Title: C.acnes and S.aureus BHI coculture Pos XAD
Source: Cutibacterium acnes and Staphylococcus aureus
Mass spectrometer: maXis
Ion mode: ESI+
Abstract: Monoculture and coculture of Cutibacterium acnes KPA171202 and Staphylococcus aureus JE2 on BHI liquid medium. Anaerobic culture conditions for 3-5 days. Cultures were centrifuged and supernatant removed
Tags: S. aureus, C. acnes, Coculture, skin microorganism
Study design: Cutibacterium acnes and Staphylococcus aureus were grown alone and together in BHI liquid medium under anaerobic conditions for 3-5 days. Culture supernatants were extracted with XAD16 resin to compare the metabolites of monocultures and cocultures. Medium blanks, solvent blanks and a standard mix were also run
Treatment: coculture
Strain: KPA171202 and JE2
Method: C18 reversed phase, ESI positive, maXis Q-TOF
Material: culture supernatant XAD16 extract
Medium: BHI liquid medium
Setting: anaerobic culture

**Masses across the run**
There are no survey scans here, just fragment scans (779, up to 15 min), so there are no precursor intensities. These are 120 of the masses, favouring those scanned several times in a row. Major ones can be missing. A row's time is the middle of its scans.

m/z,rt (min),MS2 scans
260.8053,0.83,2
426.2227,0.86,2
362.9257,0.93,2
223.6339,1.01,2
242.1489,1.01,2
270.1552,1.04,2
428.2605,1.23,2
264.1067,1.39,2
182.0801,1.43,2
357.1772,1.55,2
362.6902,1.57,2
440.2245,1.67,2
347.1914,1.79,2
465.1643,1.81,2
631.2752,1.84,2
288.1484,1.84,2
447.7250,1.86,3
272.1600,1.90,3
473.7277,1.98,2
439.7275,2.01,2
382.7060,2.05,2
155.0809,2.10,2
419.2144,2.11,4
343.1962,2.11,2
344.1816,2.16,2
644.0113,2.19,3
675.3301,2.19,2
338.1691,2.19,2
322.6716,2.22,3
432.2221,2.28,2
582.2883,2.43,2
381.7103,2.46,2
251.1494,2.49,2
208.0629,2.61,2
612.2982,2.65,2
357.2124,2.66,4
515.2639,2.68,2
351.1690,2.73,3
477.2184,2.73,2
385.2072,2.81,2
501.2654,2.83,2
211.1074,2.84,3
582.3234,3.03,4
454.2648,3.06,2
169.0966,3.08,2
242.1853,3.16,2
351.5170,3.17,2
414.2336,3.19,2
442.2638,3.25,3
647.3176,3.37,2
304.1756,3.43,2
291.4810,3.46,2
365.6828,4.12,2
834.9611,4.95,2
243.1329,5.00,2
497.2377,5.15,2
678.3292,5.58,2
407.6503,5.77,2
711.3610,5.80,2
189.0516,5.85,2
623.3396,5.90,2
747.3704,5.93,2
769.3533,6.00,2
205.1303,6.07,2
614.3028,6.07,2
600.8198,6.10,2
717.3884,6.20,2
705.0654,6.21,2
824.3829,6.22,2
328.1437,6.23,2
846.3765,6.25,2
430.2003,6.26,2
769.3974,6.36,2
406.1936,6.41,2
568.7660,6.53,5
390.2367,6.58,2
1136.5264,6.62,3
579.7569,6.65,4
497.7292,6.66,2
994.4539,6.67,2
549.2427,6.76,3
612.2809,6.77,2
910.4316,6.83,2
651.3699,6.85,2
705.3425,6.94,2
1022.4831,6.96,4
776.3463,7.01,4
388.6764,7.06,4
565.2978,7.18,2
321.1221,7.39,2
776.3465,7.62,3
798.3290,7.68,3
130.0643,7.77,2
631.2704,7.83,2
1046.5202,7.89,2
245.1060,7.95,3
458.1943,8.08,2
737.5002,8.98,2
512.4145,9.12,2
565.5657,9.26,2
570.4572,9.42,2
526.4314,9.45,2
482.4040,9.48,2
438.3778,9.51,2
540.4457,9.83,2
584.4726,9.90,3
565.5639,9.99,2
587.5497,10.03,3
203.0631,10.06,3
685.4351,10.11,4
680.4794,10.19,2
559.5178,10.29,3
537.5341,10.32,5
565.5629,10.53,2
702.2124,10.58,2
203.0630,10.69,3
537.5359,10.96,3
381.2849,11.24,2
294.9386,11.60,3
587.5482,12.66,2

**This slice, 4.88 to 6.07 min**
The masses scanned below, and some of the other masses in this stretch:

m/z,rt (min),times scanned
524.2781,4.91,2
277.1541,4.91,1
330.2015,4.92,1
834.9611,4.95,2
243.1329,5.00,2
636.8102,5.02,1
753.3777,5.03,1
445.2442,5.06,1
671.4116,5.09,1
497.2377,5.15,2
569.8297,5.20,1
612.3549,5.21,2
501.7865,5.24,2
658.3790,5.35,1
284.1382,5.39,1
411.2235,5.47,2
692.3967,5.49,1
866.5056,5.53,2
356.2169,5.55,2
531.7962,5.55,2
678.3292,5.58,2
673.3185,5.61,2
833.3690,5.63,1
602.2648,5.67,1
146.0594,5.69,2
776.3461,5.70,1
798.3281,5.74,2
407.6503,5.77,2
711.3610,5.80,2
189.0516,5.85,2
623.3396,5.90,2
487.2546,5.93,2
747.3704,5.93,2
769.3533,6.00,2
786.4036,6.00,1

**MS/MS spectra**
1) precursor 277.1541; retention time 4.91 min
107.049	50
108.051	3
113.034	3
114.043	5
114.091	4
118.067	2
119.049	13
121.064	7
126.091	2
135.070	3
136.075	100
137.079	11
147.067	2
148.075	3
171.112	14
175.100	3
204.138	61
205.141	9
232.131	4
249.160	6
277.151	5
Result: Level 3: C15H20N2O3 | [M+H]+ | Cyclo(Tyr-Leu) or isomer | CC(C)CC1NC(=O)C(Cc2ccc(O)cc2)NC1=O.
Annotated peaks: 107.049 C7H7O+; 113.034 C4H5N2O2+; 114.091 C6H12NO+; 119.049 C8H7O+; 121.064 C8H9O+; 126.091 C7H12NO+; 136.075 C8H10NO+; 148.075 C9H10NO+; 171.112 C8H15N2O2+; 204.138 C13H18NO+; 249.160 C14H21N2O2+; 277.151 C15H21N2O3+ (precursor)

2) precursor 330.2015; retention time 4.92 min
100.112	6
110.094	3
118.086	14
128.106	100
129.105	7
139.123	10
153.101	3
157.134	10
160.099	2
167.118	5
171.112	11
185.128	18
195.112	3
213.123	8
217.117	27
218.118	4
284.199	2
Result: Likely formula C15H27N3O5 ([M+H]+, ion C15H28N3O5+). Estimated probability 0.91.
Annotated peaks: 100.112 C6H14N+; 118.086 C5H12NO2+; 128.106 C7H14NO+; 139.123 C8H15N2+; 167.118 C9H15N2O+; 171.112 C8H15N2O2+; 185.128 C9H17N2O2+; 213.123 C10H17N2O3+; 217.117 C9H17N2O4+

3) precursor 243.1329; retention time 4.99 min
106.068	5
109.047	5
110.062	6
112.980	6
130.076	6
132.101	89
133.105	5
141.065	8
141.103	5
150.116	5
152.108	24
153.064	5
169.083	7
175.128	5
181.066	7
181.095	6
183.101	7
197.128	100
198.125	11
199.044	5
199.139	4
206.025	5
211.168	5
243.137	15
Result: Likely formula C11H18N2O4 ([M+H]+, ion C11H19N2O4+). This scan alone may not settle the call. Estimated probability 0.88.
Annotated peaks: 132.101 C6H14NO2+; 141.065 C6H9N2O2+; 183.101 C10H15O3+; 197.128 C10H17N2O2+
Possible structures for C11H18N2O4 [M+H]+ (probability): 0.12 CC(C)CC1NC(=O)C(CCC(=O)O)NC1=O; 0.04 CC(CC1NC(=O)C(C(C)C)NC1=O)C(=O)O (in silico); 0.03 Pyroglutamylleucine, CC(C)CC(NC(=O)C1CCC(=O)N1)C(=O)O; 0.81 not listed

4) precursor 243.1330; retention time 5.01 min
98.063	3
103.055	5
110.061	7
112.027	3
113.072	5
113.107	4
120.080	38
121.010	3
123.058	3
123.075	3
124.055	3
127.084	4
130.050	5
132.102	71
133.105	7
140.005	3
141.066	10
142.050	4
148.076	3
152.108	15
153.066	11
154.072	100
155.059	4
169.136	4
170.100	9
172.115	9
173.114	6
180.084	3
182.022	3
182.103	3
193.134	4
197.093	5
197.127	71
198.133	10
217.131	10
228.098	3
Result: Likely formula C11H18N2O4 ([M+H]+, ion C11H19N2O4+). Estimated probability 0.85. Class: Carboxylic acids and derivatives.
Annotated peaks: 103.055 C8H7+; 113.107 C6H13N2+; 120.080 C8H10N+; 130.050 C5H8NO3+; 132.102 C6H14NO2+; 141.066 C6H9N2O2+; 142.050 C6H8NO3+; 153.066 C7H9N2O2+; 154.072 C7H10N2O2+•; 155.059 C10H7N2+; 197.093 C9H13N2O3+; 197.127 C10H17N2O2+
Possible structures for C11H18N2O4 [M+H]+ (probability): 0.09 Pyroglutamylleucine, CC(C)CC(NC(=O)C1CCC(=O)N1)C(=O)O; 0.04 PyroglutamylIsoleucine, CCC(C)C(NC(=O)C1CCC(=O)N1)C(=O)O; 0.87 not listed

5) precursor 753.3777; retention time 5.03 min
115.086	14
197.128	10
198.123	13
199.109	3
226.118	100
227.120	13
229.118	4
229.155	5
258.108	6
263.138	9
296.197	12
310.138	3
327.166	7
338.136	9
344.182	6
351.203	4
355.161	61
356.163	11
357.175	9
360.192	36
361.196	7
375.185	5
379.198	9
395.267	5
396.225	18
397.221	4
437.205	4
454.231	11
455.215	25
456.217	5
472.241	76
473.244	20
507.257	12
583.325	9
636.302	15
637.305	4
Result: Likely formula C33H52N8O12 ([M+H]+, ion C33H53N8O12+). Estimated probability 0.78.
Annotated peaks: 115.086 C5H11N2O+; 197.128 C10H17N2O2+; 198.123 C9H16N3O2+; 226.118 C10H16N3O3+; 263.138 C14H19N2O3+; 296.197 C15H26N3O3+

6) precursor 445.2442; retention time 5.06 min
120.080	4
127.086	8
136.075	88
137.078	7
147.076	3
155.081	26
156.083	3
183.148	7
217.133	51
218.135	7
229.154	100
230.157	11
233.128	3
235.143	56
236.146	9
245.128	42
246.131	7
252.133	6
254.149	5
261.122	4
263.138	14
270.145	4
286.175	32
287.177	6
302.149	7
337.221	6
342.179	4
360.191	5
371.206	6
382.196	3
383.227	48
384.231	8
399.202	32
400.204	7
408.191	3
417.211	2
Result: Precursor loses C2H6O to 399.202. Tentative formulas, best first: C23H33N4O5+, score 0.10.

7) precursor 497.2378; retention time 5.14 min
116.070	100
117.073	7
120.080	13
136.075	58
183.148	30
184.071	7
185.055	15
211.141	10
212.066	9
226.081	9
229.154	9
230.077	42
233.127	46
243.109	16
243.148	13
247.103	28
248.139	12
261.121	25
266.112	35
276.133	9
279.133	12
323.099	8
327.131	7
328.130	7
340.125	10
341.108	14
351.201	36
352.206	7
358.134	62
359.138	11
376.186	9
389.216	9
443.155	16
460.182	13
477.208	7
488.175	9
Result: Fragments with one fitting formula: 120.080 C8H10N+, 116.070 C5H10NO2+.

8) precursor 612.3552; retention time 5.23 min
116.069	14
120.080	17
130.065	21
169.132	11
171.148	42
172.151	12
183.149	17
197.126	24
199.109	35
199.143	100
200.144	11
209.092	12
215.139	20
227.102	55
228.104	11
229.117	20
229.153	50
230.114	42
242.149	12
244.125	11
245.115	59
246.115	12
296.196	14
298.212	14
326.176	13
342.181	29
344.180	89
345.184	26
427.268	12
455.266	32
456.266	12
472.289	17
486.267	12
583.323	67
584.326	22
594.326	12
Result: Fragments with one fitting formula: 130.065 C9H8N+, 120.080 C8H10N+. Possible markers: 130.065 (indole methylene), 120.080 (phenylalanine immonium).

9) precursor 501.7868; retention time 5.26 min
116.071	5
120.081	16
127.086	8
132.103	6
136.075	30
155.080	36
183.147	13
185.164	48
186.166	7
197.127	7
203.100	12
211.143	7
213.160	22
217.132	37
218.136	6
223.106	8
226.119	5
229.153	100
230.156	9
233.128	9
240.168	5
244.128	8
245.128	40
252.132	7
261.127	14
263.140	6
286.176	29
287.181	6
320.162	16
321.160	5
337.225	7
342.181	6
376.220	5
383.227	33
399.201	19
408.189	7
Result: Fragments with one fitting formula: 120.081 C8H10N+, 116.071 C5H10NO2+. Possible markers: 120.081 (phenylalanine immonium).

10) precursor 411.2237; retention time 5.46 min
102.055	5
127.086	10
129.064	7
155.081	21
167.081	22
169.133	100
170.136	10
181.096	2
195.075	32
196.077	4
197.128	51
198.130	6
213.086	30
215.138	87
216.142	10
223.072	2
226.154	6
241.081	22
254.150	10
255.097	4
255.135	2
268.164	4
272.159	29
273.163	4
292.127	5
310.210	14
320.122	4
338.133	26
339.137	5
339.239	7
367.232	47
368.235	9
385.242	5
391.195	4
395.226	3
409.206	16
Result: Precursor loses CO2 to 367.232. Fragments with one fitting formula: 102.055 C4H8NO2+.

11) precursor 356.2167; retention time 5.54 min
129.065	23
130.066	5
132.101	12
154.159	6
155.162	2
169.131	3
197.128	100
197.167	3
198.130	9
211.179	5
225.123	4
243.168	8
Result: Likely formula C17H29N3O5 ([M+H]+, ion C17H30N3O5+). Estimated probability 0.87.
Annotated peaks: 129.065 C5H9N2O2+; 132.101 C6H14NO2+; 154.159 C10H20N+; 197.128 C10H17N2O2+; 211.179 C12H23N2O+; 243.168 C12H23N2O3+

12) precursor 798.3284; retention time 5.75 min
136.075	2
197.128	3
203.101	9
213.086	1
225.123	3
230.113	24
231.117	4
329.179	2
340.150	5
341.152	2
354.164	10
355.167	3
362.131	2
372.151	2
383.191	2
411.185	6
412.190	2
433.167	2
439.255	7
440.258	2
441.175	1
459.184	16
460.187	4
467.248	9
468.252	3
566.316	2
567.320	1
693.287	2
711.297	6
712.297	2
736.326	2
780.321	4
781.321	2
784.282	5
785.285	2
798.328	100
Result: Ion formula probably C35H49N7NaO13+. Another ion of the same compound would help confirm this. Estimated probability 0.73.
Annotated peaks: 136.075 C8H10NO+; 197.128 C10H17N2O2+; 736.326 C34H47N7NaO10+; 798.328 C35H49N7NaO13+ (precursor)

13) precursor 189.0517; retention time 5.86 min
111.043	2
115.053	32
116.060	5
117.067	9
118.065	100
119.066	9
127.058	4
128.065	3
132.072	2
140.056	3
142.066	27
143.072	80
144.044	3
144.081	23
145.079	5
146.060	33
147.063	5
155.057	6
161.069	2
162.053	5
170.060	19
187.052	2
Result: Precursor loses C2H2O3 to 115.053.

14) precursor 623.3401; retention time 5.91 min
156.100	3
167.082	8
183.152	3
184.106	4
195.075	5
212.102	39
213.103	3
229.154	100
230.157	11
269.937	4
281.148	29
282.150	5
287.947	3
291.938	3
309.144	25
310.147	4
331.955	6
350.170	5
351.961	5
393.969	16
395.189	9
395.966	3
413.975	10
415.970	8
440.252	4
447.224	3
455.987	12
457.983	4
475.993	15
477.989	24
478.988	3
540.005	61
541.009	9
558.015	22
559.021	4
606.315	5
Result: Ion formula probably C29H47N6O9+. Another ion of the same compound would help confirm this. Estimated probability 0.70.
Annotated peaks: 167.082 C8H11N2O2+; 195.075 C9H11N2O3+; 212.102 C9H14N3O3+; 229.154 C11H21N2O3+; 281.148 C14H21N2O4+; 350.170 C17H24N3O5+; 606.315 C29H44N5O9+

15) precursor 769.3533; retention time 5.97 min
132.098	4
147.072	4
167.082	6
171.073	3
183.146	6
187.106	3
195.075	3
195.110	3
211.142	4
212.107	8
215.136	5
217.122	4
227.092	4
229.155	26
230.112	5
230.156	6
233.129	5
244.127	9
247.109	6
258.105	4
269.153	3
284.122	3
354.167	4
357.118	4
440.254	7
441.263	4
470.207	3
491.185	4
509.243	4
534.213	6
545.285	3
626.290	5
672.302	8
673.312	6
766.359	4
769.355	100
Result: Likely formula C39H50N6O9 ([M+Na]+, ion C39H50N6NaO9+). Another ion of the same compound would help confirm this. Estimated probability 0.86.
Annotated peaks: 183.146 C8H20N2NaO+; 195.110 C8H16N2NaO2+; 212.107 C14H14NO+; 215.136 C8H20N2NaO3+; 217.122 C14H17O2+; 230.112 C9H16N3O4+; 247.109 C16H16NaO+; 258.105 C8H17N3NaO5+; 269.153 C18H21O2+; 769.355 C39H50N6NaO9+ (precursor)

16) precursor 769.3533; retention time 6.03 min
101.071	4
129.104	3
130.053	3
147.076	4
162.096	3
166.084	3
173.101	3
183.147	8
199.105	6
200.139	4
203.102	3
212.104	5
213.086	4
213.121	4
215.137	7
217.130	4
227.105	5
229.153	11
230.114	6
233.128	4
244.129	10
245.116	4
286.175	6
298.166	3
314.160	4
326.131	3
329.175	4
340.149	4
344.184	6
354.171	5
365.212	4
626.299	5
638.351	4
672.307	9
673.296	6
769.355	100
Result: Likely formula C39H50N6O9 ([M+Na]+, ion C39H50N6NaO9+). Another ion of the same compound would help confirm this. Estimated probability 0.71.
Annotated peaks: 101.071 C4H9N2O+; 130.053 C8H6N2+•; 147.076 C5H11N2O3+; 173.101 C4H14N4NaO2+; 199.105 C7H16N2NaO3+; 200.139 C9H18N3O2+; 212.104 C12H15NNaO+; 227.105 C15H15O2+; 229.153 C11H21N2O3+; 245.116 C15H17O3+; 298.166 C16H20N5O+; 769.355 C39H50N6NaO9+ (precursor)

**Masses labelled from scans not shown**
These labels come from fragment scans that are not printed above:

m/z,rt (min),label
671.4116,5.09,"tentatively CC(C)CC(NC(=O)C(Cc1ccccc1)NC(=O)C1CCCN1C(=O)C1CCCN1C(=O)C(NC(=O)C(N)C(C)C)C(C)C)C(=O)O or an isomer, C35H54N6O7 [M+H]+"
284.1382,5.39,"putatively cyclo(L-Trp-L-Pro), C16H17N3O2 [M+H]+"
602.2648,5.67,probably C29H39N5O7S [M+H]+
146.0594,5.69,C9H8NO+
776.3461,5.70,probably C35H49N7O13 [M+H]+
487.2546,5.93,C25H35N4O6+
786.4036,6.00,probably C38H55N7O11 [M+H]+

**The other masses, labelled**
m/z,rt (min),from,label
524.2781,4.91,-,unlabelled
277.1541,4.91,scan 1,"tentatively Cyclo(Tyr-Leu) or an isomer, C15H20N2O3 [M+H]+"
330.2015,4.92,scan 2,probably C15H27N3O5 [M+H]+
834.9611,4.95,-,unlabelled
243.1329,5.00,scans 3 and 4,probably C11H18N2O4 [M+H]+
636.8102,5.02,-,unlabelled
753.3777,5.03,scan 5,probably C33H52N8O12 [M+H]+
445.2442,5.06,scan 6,unlabelled
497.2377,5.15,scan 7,unlabelled
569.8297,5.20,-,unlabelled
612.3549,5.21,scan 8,unlabelled
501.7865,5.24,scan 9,unlabelled
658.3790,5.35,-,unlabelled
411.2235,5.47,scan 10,unlabelled
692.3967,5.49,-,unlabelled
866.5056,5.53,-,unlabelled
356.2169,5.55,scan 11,probably C17H29N3O5 [M+H]+
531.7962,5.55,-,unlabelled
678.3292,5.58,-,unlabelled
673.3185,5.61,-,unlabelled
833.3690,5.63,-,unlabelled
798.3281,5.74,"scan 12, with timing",probably [M+Na]+ of the molecule that gives 776.3461 (C35H49N7O13)
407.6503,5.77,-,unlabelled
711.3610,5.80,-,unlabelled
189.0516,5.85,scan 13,unlabelled
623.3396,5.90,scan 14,tentatively C29H47N6O9+
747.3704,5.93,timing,probably [M+H]+ of the molecule that gives 769.3533 (C39H50N6O9)
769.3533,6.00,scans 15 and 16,probably C39H50N6O9 [M+Na]+

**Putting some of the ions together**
- At 5.70 min, 2 masses probably come from one molecule, C35H49N7O13: 776.3461 [M+H]+ and 798.3281 [M+Na]+.
- At 6.00 min, 2 masses probably come from one molecule, C39H50N6O9: 769.3533 [M+Na]+ and 747.3704 [M+H]+.